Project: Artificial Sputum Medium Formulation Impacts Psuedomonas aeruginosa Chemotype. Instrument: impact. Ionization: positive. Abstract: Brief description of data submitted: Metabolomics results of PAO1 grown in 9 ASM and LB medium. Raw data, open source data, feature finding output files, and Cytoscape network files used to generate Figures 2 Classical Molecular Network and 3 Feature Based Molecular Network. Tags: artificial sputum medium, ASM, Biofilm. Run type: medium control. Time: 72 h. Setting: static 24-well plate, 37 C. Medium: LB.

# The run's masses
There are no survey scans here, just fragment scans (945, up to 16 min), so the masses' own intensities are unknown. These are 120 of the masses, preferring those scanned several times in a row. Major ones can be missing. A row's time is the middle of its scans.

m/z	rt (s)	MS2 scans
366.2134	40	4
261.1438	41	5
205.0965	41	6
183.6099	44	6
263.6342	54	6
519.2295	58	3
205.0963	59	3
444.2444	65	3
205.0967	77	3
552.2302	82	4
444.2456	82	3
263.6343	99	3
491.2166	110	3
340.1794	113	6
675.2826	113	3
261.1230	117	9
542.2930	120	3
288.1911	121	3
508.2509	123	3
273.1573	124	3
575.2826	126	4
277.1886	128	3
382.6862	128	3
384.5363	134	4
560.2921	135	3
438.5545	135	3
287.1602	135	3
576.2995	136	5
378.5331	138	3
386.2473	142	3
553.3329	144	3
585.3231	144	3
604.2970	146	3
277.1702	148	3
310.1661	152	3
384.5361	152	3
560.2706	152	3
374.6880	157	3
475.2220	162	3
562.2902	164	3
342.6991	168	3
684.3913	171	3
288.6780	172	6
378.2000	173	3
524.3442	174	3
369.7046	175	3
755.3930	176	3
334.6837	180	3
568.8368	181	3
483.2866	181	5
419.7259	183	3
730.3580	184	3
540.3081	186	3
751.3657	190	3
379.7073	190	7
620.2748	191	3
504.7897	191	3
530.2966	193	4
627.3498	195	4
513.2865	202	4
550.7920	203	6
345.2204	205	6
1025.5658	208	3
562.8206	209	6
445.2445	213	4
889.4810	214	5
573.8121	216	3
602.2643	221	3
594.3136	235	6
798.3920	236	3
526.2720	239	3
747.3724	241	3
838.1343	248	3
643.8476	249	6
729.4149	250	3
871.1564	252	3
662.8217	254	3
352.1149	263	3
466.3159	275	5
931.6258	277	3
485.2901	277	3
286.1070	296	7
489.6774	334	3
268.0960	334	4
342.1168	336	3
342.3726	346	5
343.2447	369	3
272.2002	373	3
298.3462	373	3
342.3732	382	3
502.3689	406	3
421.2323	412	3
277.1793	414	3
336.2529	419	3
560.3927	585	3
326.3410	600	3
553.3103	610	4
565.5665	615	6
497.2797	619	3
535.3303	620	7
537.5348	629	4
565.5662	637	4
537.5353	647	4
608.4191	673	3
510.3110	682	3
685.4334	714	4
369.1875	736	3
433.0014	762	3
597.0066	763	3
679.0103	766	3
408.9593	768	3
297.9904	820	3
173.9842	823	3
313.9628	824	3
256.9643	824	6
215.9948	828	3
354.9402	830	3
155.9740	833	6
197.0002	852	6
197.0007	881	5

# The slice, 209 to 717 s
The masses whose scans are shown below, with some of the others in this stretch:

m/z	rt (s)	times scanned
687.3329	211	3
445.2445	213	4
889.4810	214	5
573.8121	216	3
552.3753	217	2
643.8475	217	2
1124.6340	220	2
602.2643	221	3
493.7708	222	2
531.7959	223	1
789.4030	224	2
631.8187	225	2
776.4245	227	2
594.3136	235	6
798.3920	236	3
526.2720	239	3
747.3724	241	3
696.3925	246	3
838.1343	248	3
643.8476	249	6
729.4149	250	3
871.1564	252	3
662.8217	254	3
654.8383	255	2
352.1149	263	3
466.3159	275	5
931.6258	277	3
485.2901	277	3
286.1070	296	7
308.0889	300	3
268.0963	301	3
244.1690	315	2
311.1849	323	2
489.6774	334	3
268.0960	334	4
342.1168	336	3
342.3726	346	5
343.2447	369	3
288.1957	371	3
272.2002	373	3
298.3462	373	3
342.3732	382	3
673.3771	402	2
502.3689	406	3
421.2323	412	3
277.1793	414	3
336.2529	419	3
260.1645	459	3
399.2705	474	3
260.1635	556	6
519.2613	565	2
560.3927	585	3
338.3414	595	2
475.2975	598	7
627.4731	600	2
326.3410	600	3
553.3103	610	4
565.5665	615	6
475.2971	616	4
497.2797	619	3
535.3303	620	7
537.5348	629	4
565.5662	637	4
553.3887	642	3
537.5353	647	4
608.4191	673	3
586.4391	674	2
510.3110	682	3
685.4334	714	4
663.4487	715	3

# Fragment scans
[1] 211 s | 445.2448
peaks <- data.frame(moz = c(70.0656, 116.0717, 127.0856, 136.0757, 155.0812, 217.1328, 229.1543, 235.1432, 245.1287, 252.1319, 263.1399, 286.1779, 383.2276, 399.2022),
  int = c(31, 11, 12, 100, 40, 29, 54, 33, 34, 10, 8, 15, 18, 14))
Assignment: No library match. Formula: undetermined. Neutral losses: C2H6O to 399.2022. Small ions: 70.0656 C4H8N+. Possible markers: 70.0656 (proline immonium).

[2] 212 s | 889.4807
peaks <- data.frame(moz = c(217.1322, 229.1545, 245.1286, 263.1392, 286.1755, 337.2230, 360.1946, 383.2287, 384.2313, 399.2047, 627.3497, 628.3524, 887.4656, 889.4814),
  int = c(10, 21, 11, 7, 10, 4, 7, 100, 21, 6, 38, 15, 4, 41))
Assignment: [M+H]+ of C46H64N8O10; a weak lead is CCC(C)C(NC(=O)C1CCCN1C(=O)CNC(=O)C1CCCN1C(=O)C(Cc1ccccc1)NC(=O)C1CCCN1C(=O)C(Cc1ccc(O)cc1)NC(=O)C(N)C(C)C)C(=O)O or something close to it. Class: Carboxylic acids and derivatives.
Assigned peaks:
m/z 217.1322 C13H17N2O+
m/z 229.1545 C11H21N2O3+
m/z 245.1286 C14H17N2O2+
m/z 263.1392 C14H19N2O3+
m/z 889.4814 precursor
Chance of each structure for C46H64N8O10 [M+H]+:
CCC(C)C(NC(=O)C1CCCN1C(=O)CNC(=O)C1CCCN1C(=O)C(Cc1ccccc1)NC(=O)C1CCCN1C(=O)C(Cc1ccc(O)cc1)NC(=O)C(N)C(C)C)C(=O)O, p=0.38
something else, p=0.62

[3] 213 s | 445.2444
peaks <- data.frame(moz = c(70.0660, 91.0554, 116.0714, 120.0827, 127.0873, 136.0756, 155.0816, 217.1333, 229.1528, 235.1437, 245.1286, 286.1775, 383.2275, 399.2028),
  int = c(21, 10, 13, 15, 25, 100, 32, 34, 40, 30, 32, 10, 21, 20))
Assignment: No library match. Formula: undetermined. Neutral losses: C2H6O to 399.2028. Small ions: 127.0873 C6H11N2O+, 116.0714 C5H10NO2+, 70.0660 C4H8N+. Possible markers: 70.0660 (proline immonium).

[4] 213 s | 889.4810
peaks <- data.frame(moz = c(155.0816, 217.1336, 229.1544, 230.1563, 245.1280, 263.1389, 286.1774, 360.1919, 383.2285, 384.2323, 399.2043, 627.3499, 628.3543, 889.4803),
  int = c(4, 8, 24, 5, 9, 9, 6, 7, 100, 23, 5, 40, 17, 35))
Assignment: [M+H]+ of C46H64N8O10; a weak lead is CCC(C)C(NC(=O)C1CCCN1C(=O)CNC(=O)C1CCCN1C(=O)C(Cc1ccccc1)NC(=O)C1CCCN1C(=O)C(Cc1ccc(O)cc1)NC(=O)C(N)C(C)C)C(=O)O or something close to it. Class: Carboxylic acids and derivatives.
Assigned peaks:
m/z 155.0816 C7H11N2O2+
m/z 217.1336 C13H17N2O+
m/z 229.1544 C11H21N2O3+
m/z 245.1280 C14H17N2O2+
m/z 263.1389 C14H19N2O3+
m/z 889.4803 precursor
Chance of each structure for C46H64N8O10 [M+H]+:
CCC(C)C(NC(=O)C1CCCN1C(=O)CNC(=O)C1CCCN1C(=O)C(Cc1ccccc1)NC(=O)C1CCCN1C(=O)C(Cc1ccc(O)cc1)NC(=O)C(N)C(C)C)C(=O)O, p=0.38
something else, p=0.62

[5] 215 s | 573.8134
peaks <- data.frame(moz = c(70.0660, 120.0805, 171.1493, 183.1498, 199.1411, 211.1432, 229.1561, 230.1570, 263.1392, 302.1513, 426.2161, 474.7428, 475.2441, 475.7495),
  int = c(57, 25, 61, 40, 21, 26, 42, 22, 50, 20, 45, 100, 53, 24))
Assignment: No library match. Formula: undetermined. Small ions: 120.0805 C8H10N+, 70.0660 C4H8N+. Possible markers: 120.0805 (phenylalanine immonium), 70.0660 (proline immonium).

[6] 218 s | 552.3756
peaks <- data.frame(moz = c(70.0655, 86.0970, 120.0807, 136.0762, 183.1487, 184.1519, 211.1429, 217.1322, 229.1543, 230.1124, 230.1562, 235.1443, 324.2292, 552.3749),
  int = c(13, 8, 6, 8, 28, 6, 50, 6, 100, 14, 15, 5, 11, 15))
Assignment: Likely formula C28H49N5O6 ([M+H]+, ion C28H50N5O6+).
Assigned peaks:
m/z 70.0655 C4H8N+
m/z 86.0970 C5H12N+
m/z 120.0807 C8H10N+
m/z 136.0762 C8H10NO+
m/z 183.1487 C10H19N2O+
m/z 211.1429 C11H19N2O2+
m/z 217.1322 C13H17N2O+
m/z 229.1543 C11H21N2O3+
m/z 230.1124 C9H16N3O4+
m/z 235.1443 C13H19N2O2+
m/z 324.2292 C17H30N3O3+
m/z 552.3749 precursor
Chance of each structure for C28H49N5O6 [M+H]+:
CC(C)CC(N)C(=O)N1CCCC1C(=O)NC(CC(C)C)C(=O)N1CCCC1C(=O)NC(CC(C)C)C(=O)O, p=0.11
CCC(C)C(N)C(=O)N1CCCC1C(=O)NC(C(=O)N1CCCC1C(=O)NC(C(=O)O)C(C)CC)C(C)CC (in silico), p=0.04
something else, p=0.85

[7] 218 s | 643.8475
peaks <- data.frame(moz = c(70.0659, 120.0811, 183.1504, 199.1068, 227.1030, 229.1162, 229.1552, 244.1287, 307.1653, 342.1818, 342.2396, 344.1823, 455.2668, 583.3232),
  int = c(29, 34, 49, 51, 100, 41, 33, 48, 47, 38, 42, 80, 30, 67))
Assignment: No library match. Formula: undetermined. Small ions: 120.0811 C8H10N+, 70.0659 C4H8N+. Possible markers: 120.0811 (phenylalanine immonium), 70.0659 (proline immonium).

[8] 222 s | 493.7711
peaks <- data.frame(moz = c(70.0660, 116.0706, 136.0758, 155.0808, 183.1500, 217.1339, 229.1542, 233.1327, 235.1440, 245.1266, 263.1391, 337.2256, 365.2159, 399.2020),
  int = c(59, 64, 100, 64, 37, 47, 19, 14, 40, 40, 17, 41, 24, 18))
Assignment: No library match. Formula: undetermined. Small ions: 116.0706 C5H10NO2+, 70.0660 C4H8N+. Possible markers: 70.0660 (proline immonium).

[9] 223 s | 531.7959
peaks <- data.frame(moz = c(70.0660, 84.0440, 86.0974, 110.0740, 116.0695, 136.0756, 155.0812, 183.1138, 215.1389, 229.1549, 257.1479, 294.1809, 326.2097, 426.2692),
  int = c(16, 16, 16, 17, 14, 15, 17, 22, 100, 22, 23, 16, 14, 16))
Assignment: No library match. Formula: undetermined. Small ions: 116.0695 C5H10NO2+, 86.0974 C5H12N+, 84.0440 C4H6NO+, 70.0660 C4H8N+. Possible markers: 86.0974 (leucine or isoleucine immonium), 84.0440 (glutamate or glutamine fragment), 70.0660 (proline immonium).

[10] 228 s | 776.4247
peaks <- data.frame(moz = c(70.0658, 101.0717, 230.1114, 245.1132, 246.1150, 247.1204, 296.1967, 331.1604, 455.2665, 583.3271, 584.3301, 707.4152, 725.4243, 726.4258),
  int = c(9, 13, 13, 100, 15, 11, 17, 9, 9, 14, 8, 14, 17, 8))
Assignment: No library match. Formula: undetermined. Small ions: 101.0717 C4H9N2O+, 70.0658 C4H8N+.

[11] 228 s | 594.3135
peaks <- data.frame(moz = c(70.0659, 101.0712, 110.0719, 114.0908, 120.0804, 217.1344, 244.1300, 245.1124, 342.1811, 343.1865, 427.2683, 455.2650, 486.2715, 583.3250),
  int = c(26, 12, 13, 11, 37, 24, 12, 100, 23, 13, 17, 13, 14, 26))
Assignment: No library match. Formula: undetermined. Small ions: 120.0804 C8H10N+, 101.0712 C4H9N2O+, 70.0659 C4H8N+. Possible markers: 120.0804 (phenylalanine immonium), 70.0659 (proline immonium).

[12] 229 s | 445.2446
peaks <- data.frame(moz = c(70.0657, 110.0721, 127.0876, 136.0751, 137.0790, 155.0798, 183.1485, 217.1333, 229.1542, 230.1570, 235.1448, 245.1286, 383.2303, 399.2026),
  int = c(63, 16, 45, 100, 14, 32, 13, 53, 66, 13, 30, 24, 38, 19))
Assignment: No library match. Formula: undetermined. Neutral losses: C2H6O to 399.2026. Small ions: 127.0876 C6H11N2O+, 70.0657 C4H8N+. Possible markers: 70.0657 (proline immonium).

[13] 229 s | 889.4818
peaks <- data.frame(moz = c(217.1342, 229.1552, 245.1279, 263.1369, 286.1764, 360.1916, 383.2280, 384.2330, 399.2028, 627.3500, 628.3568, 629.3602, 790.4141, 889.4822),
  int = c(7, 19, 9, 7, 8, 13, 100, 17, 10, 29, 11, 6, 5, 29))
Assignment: [M+H]+ of C46H64N8O10; a weak lead is CCC(C)C(NC(=O)C1CCCN1C(=O)CNC(=O)C1CCCN1C(=O)C(Cc1ccccc1)NC(=O)C1CCCN1C(=O)C(Cc1ccc(O)cc1)NC(=O)C(N)C(C)C)C(=O)O or something close to it. Class: Carboxylic acids and derivatives.
Assigned peaks:
m/z 217.1342 C13H17N2O+
m/z 229.1552 C11H21N2O3+
m/z 245.1279 C14H17N2O2+
m/z 790.4141 C41H56N7O9+
m/z 889.4822 precursor
Chance of each structure for C46H64N8O10 [M+H]+:
CCC(C)C(NC(=O)C1CCCN1C(=O)CNC(=O)C1CCCN1C(=O)C(Cc1ccccc1)NC(=O)C1CCCN1C(=O)C(Cc1ccc(O)cc1)NC(=O)C(N)C(C)C)C(=O)O, p=0.38
something else, p=0.62

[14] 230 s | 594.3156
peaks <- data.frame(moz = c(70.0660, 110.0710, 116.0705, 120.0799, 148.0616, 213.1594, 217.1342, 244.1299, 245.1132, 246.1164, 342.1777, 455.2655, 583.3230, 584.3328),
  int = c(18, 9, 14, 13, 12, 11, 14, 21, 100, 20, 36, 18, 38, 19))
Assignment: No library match. Formula: undetermined. Small ions: 116.0705 C5H10NO2+, 70.0660 C4H8N+. Possible markers: 70.0660 (proline immonium).

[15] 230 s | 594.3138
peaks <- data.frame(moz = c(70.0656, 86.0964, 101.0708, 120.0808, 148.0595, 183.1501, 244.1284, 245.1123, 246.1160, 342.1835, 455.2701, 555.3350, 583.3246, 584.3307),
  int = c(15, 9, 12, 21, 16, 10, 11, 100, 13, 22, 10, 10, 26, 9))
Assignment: Best ion formula, uncertain: C27H48NO13+. This spectrum alone may not be enough to confirm it. Much of the strong signal is not assigned to this ion.

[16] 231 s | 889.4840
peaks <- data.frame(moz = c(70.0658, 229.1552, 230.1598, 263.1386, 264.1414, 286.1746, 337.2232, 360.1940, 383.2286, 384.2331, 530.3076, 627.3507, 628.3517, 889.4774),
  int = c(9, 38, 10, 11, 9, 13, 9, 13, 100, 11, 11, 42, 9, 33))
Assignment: [M+H]+ of C46H64N8O10; a weak lead is CCC(C)C(NC(=O)C1CCCN1C(=O)CNC(=O)C1CCCN1C(=O)C(Cc1ccccc1)NC(=O)C1CCCN1C(=O)C(Cc1ccc(O)cc1)NC(=O)C(N)C(C)C)C(=O)O or something close to it. Class: Carboxylic acids and derivatives.
Assigned peaks:
m/z 70.0658 C4H8N+
m/z 229.1552 C11H21N2O3+
m/z 263.1386 C14H19N2O3+
m/z 889.4774 precursor
Chance of each structure for C46H64N8O10 [M+H]+:
CCC(C)C(NC(=O)C1CCCN1C(=O)CNC(=O)C1CCCN1C(=O)C(Cc1ccccc1)NC(=O)C1CCCN1C(=O)C(Cc1ccc(O)cc1)NC(=O)C(N)C(C)C)C(=O)O, p=0.38
something else, p=0.62

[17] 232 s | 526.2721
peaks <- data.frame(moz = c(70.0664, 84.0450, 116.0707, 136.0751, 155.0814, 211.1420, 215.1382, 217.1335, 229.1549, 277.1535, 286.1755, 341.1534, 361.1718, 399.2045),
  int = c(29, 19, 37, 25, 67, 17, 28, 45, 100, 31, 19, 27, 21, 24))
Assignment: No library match. Formula: undetermined. Small ions: 116.0707 C5H10NO2+, 84.0450 C4H6NO+. Possible markers: 84.0450 (glutamate or glutamine fragment).

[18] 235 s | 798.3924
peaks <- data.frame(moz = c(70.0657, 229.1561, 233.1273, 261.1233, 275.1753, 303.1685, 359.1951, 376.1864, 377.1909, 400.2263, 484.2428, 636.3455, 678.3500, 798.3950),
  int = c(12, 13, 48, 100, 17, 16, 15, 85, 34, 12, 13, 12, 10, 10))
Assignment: Likely formula C40H55N5O12 ([M+H]+, ion C40H56N5O12+).
Assigned peaks:
m/z 70.0657 C4H8N+
m/z 233.1273 C13H17N2O2+
m/z 261.1233 C14H17N2O3+
m/z 275.1753 C16H23N2O2+
m/z 303.1685 C17H23N2O3+
m/z 359.1951 C20H27N2O4+
m/z 376.1864 C19H26N3O5+
m/z 798.3950 precursor
Chance of each structure for C40H55N5O12 [M+H]+:
CC(C)CC(NC(=O)C(Cc1ccccc1)NCC(=O)C(O)C(O)C(O)CO)C(=O)N1CCCC1C(=O)NC(Cc1ccc(O)cc1)C(=O)N1CCCC1C(=O)O (in silico), p=0.11
something else, p=0.89

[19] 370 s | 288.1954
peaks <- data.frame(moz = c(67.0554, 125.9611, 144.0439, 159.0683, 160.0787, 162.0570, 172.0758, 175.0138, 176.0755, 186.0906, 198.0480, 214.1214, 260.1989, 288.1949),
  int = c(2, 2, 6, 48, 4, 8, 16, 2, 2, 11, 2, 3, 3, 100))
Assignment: Ion formula C18H26NO2+; adduct and structure open. Class: Quinolines and derivatives.
Assigned peaks:
m/z 67.0554 C5H7+
m/z 144.0439 C9H6NO+
m/z 172.0758 C11H10NO+
m/z 186.0906 C12H12NO+
m/z 214.1214 C14H16NO+
m/z 260.1989 C17H26NO+
m/z 288.1949 precursor

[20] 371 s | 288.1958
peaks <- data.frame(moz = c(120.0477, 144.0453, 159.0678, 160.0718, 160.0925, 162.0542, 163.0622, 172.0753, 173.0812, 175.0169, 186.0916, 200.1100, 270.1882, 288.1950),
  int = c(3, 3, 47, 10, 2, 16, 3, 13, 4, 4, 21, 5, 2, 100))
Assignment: Ion formula C18H26NO2+; adduct and structure open. Class: Quinolines and derivatives.
Assigned peaks:
m/z 144.0453 C9H6NO+
m/z 162.0542 C9H8NO2+
m/z 172.0753 C11H10NO+
m/z 186.0916 C12H12NO+
m/z 288.1950 precursor

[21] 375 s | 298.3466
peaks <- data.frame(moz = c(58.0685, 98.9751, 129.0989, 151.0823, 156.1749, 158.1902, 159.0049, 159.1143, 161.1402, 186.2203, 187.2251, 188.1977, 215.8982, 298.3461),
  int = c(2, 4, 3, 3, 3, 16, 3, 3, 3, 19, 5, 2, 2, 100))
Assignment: Ion formula C20H44N+; adduct and structure open. Class: Organonitrogen compounds.
Assigned peaks:
m/z 156.1749 C10H22N+
m/z 158.1902 C10H24N+
m/z 186.2203 C12H28N+
m/z 298.3461 precursor

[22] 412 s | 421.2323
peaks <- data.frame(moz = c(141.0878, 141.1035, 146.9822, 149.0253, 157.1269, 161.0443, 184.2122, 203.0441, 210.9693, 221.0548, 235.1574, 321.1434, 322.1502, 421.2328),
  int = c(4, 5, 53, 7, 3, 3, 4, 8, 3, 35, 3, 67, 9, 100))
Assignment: Likely formula C18H39O7P ([M+Na]+, ion C18H39NaO7P+). Class: Organic phosphoric acids and derivatives.
Assigned peaks:
m/z 141.0878 C6H14NaO2+
m/z 146.9822 C2H5NaO4P+
m/z 203.0441 C6H13NaO4P+
m/z 221.0548 C6H15NaO5P+
m/z 321.1434 C12H27NaO6P+
m/z 421.2328 precursor
Chance of each structure for C18H39O7P [M+Na]+:
Tri(butoxyethyl)phosphate, CCCCOCCOP(=O)(OCCOCCCC)OCCOCCCC, p=0.17
something else, p=0.83

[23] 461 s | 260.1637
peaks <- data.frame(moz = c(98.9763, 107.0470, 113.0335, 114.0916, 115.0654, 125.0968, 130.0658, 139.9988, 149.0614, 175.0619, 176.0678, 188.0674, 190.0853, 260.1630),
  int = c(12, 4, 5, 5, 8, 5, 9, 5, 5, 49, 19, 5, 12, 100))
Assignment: Likely formula C16H21NO2 ([M+H]+, ion C16H22NO2+). Class: Quinolines and derivatives.
Assigned peaks:
m/z 114.0916 C6H12NO+
m/z 125.0968 C8H13O+
m/z 130.0658 C9H8N+
m/z 190.0853 C11H12NO2+
m/z 260.1630 precursor
Chance of each structure for C16H21NO2 [M+H]+:
2-heptyl-3-hydroxy-4(1H)-Quinolone, CCCCCCCc1nc2ccccc2c(O)c1O, p=0.41
2-heptan-2-yl-3-hydroxy-1H-quinolin-4-one, CCCCCC(C)c1[nH]c2ccccc2c(=O)c1O, p=0.04
something else, p=0.55

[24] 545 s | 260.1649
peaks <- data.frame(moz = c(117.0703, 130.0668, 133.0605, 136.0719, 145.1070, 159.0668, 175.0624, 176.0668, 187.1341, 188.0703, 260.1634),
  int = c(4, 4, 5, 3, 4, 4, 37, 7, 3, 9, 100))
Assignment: Likely formula C16H21NO2 ([M+H]+, ion C16H22NO2+). Class: Quinolines and derivatives.
Assigned peaks:
m/z 117.0703 C9H9+
m/z 188.0703 C11H10NO2+
m/z 260.1634 precursor
Chance of each structure for C16H21NO2 [M+H]+:
2-heptyl-3-hydroxy-4(1H)-Quinolone, CCCCCCCc1nc2ccccc2c(O)c1O, p=0.41
2-heptan-2-yl-3-hydroxy-1H-quinolin-4-one, CCCCCC(C)c1[nH]c2ccccc2c(=O)c1O, p=0.04
something else, p=0.55

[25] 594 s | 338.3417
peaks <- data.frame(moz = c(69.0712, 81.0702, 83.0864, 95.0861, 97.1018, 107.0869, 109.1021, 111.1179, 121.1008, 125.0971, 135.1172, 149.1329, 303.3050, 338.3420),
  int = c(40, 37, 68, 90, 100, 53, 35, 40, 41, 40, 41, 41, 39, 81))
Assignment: FA 22:1 amide, C22H43NO, [M+H]+ (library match). Class: fatty acid amide.
Assigned peaks:
m/z 81.0702 C6H9+
m/z 83.0864 C6H11+
m/z 95.0861 C7H11+
m/z 97.1018 C7H13+
m/z 109.1021 C8H13+
m/z 111.1179 C8H15+
m/z 121.1008 C9H13+
m/z 125.0971 C8H13O+
m/z 135.1172 C10H15+
m/z 149.1329 C11H17+
m/z 303.3050 C22H39+
m/z 338.3420 precursor

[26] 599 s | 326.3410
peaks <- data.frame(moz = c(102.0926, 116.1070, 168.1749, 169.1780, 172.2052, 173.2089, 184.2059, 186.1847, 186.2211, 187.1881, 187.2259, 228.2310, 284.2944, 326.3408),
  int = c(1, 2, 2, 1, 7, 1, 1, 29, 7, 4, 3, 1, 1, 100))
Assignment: Likely formula C21H43NO ([M+H]+, ion C21H44NO+). Class: Fatty Acyls.
Assigned peaks:
m/z 116.1070 C6H14NO+
m/z 168.1749 C11H22N+
m/z 172.2052 C11H26N+
m/z 186.1847 C11H24NO+
m/z 186.2211 C12H28N+
m/z 228.2310 C14H30NO+
m/z 326.3408 precursor
Chance of each structure for C21H43NO [M+H]+:
N-decyl-N-methyldecanamide, CCCCCCCCCCN(C)C(=O)CCCCCCCCC, p=0.49
N-decylundecanamide, CCCCCCCCCCNC(=O)CCCCCCCCCC, p=0.19
something else, p=0.32

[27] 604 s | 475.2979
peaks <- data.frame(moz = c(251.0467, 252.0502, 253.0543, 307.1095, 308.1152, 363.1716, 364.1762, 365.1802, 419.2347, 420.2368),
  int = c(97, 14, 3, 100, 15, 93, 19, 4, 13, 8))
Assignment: Likely formula C28H43O4P ([M+H]+, ion C28H44O4P+). Class: Organic phosphoric acids and derivatives.
Assigned peaks:
m/z 307.1095 C16H20O4P+
m/z 363.1716 C20H28O4P+
m/z 419.2347 C24H36O4P+

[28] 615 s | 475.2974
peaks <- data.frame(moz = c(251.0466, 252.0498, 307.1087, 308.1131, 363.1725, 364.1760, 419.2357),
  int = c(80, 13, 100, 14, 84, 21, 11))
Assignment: Likely formula C28H43O4P ([M+H]+, ion C28H44O4P+). Class: Organic phosphoric acids and derivatives.
Assigned peaks:
m/z 307.1087 C16H20O4P+
m/z 363.1725 C20H28O4P+
m/z 419.2357 C24H36O4P+

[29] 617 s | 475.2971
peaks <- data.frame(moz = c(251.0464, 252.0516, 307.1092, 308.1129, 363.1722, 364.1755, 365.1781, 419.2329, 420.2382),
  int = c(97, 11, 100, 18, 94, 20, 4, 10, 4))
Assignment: Likely formula C28H43O4P ([M+H]+, ion C28H44O4P+). Class: Organic phosphoric acids and derivatives.
Assigned peaks:
m/z 251.0464 C12H12O4P+
m/z 307.1092 C16H20O4P+
m/z 363.1722 C20H28O4P+
m/z 419.2329 C24H36O4P+

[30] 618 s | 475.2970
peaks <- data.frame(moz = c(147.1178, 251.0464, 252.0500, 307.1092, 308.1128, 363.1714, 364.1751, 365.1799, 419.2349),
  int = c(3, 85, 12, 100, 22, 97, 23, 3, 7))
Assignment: Likely formula C28H43O4P ([M+H]+, ion C28H44O4P+). Class: Organic phosphoric acids and derivatives.
Assigned peaks:
m/z 251.0464 C12H12O4P+
m/z 307.1092 C16H20O4P+
m/z 363.1714 C20H28O4P+
m/z 419.2349 C24H36O4P+

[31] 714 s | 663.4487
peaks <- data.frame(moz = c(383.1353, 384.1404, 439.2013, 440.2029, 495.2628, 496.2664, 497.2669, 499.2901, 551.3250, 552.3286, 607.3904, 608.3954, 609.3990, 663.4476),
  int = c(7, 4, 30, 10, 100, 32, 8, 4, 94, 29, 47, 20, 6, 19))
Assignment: Putatively Tris(2,4-di-tert-butylphenyl)phosphate (C42H63O4P, [M+H]+): CC(C)(C)c1ccc(OP(=O)(Oc2ccc(C(C)(C)C)cc2C(C)(C)C)Oc2ccc(C(C)(C)C)cc2C(C)(C)C)c(C(C)(C)C)c1. (Organic acids and derivatives / Organic phosphoric acids and derivatives).
Assigned peaks:
m/z 439.2013 C26H32O4P+
m/z 495.2628 C30H40O4P+
m/z 551.3250 C34H48O4P+
m/z 607.3904 C38H56O4P+
m/z 663.4476 precursor

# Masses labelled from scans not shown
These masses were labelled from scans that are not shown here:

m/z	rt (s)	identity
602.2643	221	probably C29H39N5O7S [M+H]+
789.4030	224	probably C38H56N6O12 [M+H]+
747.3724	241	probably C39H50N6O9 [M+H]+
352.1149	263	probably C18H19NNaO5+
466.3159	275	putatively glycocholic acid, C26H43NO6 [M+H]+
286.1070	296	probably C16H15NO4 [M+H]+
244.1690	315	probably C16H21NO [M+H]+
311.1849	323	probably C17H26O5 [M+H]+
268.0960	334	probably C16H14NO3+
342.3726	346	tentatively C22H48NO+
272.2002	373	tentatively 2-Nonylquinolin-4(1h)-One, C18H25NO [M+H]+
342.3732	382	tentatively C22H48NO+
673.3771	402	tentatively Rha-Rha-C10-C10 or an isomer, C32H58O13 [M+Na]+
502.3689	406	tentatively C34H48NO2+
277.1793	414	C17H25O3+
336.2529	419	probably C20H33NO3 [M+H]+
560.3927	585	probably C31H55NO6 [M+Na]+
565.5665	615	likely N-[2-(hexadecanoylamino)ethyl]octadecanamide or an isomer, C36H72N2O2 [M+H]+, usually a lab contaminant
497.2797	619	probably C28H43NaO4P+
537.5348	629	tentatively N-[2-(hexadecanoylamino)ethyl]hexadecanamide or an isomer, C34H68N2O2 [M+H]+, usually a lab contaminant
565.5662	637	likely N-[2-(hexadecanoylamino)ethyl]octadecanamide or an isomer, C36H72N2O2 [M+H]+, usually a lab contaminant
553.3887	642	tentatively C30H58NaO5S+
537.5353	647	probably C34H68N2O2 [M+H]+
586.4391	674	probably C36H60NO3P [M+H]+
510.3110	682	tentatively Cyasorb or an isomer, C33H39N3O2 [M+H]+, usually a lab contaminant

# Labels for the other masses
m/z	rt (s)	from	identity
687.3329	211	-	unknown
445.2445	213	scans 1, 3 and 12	unknown
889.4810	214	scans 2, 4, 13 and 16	tentatively CCC(C)C(NC(=O)C1CCCN1C(=O)CNC(=O)C1CCCN1C(=O)C(Cc1ccccc1)NC(=O)C1CCCN1C(=O)C(Cc1ccc(O)cc1)NC(=O)C(N)C(C)C)C(=O)O or an isomer, C46H64N8O10 [M+H]+
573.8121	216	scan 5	unknown
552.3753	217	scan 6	probably C28H49N5O6 [M+H]+
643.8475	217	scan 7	unknown
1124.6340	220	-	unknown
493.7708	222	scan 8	unknown
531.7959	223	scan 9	unknown
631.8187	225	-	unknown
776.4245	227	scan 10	unknown
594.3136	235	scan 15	tentatively C27H48NO13+ (the spectrum may be mixed)
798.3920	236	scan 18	probably C40H55N5O12 [M+H]+
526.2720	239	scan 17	unknown
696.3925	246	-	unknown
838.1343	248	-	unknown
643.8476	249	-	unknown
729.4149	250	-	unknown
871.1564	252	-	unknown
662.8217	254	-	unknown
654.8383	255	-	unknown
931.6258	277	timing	probably [2M+H]+ of the molecule that gives 466.3159 (putatively glycocholic acid)
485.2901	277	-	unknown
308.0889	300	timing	probably [M+Na]+ of the molecule that gives 286.1070 (C16H15NO4)
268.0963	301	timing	probably [M+H-H2O]+ of the molecule that gives 286.1070 (C16H15NO4)
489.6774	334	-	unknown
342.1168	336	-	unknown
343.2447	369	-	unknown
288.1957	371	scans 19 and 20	C18H26NO2+
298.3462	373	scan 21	C20H44N+
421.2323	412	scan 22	probably C18H39O7P [M+Na]+
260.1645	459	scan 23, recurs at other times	probably C16H21NO2 [M+H]+ (perhaps background, or a peak's tail)
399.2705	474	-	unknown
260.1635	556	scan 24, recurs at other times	probably C16H21NO2 [M+H]+ (perhaps background, or a peak's tail)
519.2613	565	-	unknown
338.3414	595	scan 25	putatively FA 22:1 amide, C22H43NO [M+H]+, usually a lab contaminant
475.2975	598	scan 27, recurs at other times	probably C28H43O4P [M+H]+ (perhaps background, or a peak's tail)
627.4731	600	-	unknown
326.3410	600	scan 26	probably C21H43NO [M+H]+
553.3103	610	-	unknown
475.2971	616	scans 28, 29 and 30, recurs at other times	probably C28H43O4P [M+H]+ (perhaps background, or a peak's tail)
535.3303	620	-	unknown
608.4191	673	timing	probably [M+Na]+ of the molecule that gives 586.4391 (C36H60NO3P)
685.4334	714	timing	probably [M+Na]+ of the molecule that gives 663.4487 (putatively Tris(2,4-di-tert-butylphenyl)phosphate), usually a lab contaminant
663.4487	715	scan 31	putatively Tris(2,4-di-tert-butylphenyl)phosphate, C42H63O4P [M+H]+, usually a lab contaminant

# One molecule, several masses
- At 275 s, 2 masses probably come from one molecule, putatively glycocholic acid (C26H43NO6): 466.3159 [M+H]+ and 931.6258 [2M+H]+.
- At 296 s, 3 masses probably come from one molecule, C16H15NO4: 286.1070 [M+H]+, 308.0889 [M+Na]+ and 268.0963 [M+H-H2O]+.
- At 674 s, 2 masses probably come from one molecule, C36H60NO3P: 586.4391 [M+H]+ and 608.4191 [M+Na]+.
- At 715 s, 2 masses probably come from one molecule, putatively Tris(2,4-di-tert-butylphenyl)phosphate (C42H63O4P), usually a lab contaminant: 663.4487 [M+H]+ and 685.4334 [M+Na]+.